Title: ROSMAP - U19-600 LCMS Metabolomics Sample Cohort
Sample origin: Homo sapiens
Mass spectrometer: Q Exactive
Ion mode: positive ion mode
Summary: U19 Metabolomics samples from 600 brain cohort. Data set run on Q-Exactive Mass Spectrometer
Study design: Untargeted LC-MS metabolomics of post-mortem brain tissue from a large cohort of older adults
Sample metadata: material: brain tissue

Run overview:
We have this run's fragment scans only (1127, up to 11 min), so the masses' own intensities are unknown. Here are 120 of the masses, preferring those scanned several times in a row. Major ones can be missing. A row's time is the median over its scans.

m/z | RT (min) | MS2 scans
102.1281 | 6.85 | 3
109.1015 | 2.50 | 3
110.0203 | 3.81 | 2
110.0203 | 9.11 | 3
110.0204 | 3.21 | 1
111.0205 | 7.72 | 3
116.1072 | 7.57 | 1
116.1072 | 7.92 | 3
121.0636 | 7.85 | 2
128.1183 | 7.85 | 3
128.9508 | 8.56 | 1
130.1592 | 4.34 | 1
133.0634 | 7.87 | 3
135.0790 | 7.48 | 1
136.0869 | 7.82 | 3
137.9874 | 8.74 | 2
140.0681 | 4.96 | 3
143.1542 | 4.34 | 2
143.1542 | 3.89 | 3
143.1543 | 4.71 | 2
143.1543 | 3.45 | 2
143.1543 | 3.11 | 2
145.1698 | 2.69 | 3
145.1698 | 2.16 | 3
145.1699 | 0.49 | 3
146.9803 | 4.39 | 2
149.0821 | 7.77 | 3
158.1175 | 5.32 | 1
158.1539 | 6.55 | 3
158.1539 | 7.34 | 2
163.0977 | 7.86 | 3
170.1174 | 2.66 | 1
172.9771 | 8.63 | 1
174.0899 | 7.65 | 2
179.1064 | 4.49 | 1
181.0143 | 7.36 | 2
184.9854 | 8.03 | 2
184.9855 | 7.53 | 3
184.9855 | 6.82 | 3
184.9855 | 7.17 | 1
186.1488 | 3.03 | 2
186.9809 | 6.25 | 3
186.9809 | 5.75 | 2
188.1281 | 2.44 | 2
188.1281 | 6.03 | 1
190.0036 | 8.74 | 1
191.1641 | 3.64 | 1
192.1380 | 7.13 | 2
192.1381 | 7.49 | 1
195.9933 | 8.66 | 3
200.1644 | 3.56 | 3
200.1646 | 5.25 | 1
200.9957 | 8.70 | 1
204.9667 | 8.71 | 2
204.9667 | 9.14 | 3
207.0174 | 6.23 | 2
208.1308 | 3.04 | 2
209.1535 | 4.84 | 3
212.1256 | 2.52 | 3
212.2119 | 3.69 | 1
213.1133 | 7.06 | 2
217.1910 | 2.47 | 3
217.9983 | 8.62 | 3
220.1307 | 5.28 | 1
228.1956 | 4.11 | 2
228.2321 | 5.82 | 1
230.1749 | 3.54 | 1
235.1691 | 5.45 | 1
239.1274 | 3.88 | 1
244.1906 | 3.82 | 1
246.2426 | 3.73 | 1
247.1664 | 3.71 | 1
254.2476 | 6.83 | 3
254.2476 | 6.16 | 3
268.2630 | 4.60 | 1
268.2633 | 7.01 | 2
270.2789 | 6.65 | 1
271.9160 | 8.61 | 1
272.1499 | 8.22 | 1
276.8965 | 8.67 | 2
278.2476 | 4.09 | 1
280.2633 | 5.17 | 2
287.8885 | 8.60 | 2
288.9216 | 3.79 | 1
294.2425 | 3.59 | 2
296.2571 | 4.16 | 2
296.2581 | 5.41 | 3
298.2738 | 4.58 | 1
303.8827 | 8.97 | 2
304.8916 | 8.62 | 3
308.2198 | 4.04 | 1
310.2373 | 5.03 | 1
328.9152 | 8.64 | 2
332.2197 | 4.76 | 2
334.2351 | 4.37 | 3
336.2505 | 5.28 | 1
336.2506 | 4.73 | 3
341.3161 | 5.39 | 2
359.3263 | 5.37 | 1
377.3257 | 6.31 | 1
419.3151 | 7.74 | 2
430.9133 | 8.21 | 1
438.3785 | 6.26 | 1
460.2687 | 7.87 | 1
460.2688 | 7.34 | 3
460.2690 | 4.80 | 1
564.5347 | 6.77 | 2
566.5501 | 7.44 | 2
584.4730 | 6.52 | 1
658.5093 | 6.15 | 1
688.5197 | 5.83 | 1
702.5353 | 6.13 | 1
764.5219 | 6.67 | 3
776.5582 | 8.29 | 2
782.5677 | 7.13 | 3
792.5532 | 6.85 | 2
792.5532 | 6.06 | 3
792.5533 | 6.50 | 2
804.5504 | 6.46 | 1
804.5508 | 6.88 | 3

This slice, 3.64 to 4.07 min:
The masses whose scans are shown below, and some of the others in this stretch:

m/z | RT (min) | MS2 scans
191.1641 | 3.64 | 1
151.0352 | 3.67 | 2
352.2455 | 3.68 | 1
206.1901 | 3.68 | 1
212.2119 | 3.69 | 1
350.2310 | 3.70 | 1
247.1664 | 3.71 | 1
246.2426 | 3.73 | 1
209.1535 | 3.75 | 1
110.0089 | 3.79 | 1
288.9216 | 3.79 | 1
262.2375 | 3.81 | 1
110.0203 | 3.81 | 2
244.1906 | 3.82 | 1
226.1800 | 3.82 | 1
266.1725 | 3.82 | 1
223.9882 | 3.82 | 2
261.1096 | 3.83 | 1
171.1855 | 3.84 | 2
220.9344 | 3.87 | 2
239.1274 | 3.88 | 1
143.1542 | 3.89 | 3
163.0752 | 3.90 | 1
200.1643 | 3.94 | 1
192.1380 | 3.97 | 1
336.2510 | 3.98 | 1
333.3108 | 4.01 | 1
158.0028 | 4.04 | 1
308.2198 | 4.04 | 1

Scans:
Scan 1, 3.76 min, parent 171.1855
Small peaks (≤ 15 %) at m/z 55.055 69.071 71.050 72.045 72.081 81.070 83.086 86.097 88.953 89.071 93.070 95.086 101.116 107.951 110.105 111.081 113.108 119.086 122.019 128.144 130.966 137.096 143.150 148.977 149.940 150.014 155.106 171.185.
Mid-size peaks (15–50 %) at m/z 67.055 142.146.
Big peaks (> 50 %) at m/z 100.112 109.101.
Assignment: Likely formula C10H22N2 ([M+H]+, ion C10H23N2+). Confidence 0.85.
Annotated peaks:
  171.185 C10H23N2+ (precursor)
  128.144 C8H18N+
  113.108 C6H13N2+
  100.112 C6H14N+
  86.097 C5H12N+
  83.086 C6H11+
  72.081 C4H10N+
  67.055 C5H7+

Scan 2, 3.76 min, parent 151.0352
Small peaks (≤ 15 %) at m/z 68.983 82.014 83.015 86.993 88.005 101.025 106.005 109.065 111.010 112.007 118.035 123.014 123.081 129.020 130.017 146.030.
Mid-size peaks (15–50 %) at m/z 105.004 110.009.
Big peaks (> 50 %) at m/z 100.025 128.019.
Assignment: Likely magnesium adduct ion: MgC5H7N2O2+. Confidence 0.79.

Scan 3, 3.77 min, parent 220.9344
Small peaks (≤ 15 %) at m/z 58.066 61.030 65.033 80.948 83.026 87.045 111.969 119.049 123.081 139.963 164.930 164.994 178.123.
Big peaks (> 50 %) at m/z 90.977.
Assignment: Likely inorganic or metal-containing ion. Confidence 0.80.

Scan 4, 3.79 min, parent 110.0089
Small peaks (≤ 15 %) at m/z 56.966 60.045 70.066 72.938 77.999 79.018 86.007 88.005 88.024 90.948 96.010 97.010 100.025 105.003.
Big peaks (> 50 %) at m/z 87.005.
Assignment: Likely magnesium adduct ion: MgC3H4NO2+. Confidence 0.94.

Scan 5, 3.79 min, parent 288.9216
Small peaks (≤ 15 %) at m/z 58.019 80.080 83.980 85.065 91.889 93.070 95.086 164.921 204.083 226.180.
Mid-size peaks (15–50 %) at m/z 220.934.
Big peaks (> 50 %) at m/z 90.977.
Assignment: Likely inorganic or metal-containing ion. A better scan would help confirm this. Confidence 0.78.

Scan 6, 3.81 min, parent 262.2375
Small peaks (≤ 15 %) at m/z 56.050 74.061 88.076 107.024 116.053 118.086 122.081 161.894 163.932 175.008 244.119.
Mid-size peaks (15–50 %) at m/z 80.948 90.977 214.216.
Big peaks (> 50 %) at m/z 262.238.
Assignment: Best ion formula, uncertain: C14H32NO3+. A better scan would help confirm this.

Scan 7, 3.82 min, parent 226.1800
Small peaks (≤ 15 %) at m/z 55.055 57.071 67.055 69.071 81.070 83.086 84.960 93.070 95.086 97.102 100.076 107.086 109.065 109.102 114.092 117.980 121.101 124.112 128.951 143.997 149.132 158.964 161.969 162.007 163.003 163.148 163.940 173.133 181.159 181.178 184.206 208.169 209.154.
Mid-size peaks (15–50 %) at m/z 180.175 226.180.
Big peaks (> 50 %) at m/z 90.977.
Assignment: Best ion formula, uncertain: C13H24NO2+. Some main peaks are unassigned, so the spectrum may be mixed.

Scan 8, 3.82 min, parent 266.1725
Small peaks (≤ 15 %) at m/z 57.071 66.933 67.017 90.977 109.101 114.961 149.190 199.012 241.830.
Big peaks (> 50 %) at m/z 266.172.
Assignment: Composition C13H25NNaO3+; not identified further. Another ion of the same compound would help confirm this.

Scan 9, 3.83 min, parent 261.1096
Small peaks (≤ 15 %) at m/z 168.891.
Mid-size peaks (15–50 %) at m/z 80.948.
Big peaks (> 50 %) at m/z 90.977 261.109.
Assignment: Composition C13H18NaO4+; not identified further. Another ion of the same compound would help confirm this. Some main peaks are unassigned, so the spectrum may be mixed.

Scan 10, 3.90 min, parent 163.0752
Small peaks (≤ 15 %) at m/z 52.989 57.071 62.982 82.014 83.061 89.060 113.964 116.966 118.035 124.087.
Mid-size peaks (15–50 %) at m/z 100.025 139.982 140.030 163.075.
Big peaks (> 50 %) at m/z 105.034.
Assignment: Composition C10H11O2+; not identified further.

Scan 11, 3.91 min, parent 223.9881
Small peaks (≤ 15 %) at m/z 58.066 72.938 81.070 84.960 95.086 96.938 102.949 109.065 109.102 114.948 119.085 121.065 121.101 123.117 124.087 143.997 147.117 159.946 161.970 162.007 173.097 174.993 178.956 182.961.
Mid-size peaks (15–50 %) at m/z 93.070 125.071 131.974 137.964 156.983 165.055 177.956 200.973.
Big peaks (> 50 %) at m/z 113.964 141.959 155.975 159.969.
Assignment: Likely inorganic or metal-containing ion. Confidence 0.80.

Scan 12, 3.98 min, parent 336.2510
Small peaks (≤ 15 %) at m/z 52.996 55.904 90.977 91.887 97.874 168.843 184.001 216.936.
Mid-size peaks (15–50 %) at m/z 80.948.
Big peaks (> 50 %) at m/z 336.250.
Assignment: Composition C18H35NNaO3+; not identified further. Another ion of the same compound would help confirm this.

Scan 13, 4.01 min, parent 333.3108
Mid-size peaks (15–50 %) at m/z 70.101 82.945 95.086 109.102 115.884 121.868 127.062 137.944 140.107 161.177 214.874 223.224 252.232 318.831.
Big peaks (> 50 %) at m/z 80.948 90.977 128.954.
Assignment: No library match. No confident formula. By mass alone: 109.102 C8H13+, 95.086 C7H11+.

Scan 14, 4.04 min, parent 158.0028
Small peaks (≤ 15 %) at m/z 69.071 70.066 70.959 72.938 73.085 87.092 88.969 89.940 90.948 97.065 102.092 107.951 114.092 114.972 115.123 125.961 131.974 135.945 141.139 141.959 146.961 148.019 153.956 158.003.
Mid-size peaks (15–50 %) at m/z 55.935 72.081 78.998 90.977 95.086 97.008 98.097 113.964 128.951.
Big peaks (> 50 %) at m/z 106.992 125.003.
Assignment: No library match. No confident formula.

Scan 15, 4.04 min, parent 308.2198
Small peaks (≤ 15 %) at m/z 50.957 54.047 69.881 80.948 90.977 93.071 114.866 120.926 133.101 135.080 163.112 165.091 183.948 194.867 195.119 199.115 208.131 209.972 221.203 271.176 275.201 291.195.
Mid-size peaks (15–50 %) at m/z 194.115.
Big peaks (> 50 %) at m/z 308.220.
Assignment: Best ion formula, uncertain: C16H31NNaO3+. A better scan would help confirm this. Confidence 0.80.
Annotated peaks:
  308.220 C16H31NNaO3+ (precursor)
  291.195 C16H28NaO3+
  208.131 C10H19NNaO2+
  194.115 C9H17NNaO2+
  165.091 C10H13O2+
  163.112 C11H15O+
  135.080 C9H11O+
  133.101 C10H13+
  93.071 C7H9+
Possible structures for C16H31NO3 [M+Na]+ (probability):
  Gly-C14:0, CCCCCCCCCCCCCC(=O)NCC(=O)O (0.13)
  other (0.87)

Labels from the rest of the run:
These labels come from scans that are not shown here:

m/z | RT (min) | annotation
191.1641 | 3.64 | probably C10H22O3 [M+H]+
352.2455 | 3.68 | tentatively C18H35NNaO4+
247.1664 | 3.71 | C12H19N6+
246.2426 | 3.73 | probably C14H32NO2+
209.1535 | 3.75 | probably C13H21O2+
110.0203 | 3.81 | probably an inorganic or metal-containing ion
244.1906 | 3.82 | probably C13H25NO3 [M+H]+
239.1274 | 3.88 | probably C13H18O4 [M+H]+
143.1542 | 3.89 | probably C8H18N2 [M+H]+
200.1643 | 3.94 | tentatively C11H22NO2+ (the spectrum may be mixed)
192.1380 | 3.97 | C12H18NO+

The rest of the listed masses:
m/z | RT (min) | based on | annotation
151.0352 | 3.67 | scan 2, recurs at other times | probably a magnesium adduct ion (perhaps background, or a peak's tail)
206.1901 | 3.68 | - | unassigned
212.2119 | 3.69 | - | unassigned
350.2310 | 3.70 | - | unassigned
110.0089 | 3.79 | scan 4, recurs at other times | probably a magnesium adduct ion (perhaps background, or a peak's tail)
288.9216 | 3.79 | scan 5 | probably an inorganic or metal-containing ion
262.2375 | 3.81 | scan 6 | tentatively C14H32NO3+
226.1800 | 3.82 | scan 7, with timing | probably [M+H-H2O]+ of the molecule that gives 244.1906 (C13H25NO3)
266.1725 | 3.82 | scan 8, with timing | probably [M+Na]+ of the molecule that gives 244.1906 (C13H25NO3)
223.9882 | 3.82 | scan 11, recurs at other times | probably an inorganic or metal-containing ion (perhaps background, or a peak's tail)
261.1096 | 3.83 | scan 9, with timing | probably [M+Na]+ of the molecule that gives 239.1274 (C13H18O4)
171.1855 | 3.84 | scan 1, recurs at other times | probably C10H22N2 [M+H]+ (perhaps background, or a peak's tail)
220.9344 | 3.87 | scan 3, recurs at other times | probably an inorganic or metal-containing ion (perhaps background, or a peak's tail)
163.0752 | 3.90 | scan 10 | probably C10H11O2+
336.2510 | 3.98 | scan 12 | probably C18H35NNaO3+
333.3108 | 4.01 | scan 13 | unassigned
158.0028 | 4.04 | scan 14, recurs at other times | unassigned (perhaps background, or a peak's tail)
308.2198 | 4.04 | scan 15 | tentatively C16H31NNaO3+

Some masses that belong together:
- At 3.82 min, 3 masses probably come from one molecule, C13H25NO3: 244.1906 [M+H]+, 266.1725 [M+Na]+ and 226.1800 [M+H-H2O]+.
- At 3.88 min, 2 masses probably come from one molecule, C13H18O4: 239.1274 [M+H]+ and 261.1096 [M+Na]+.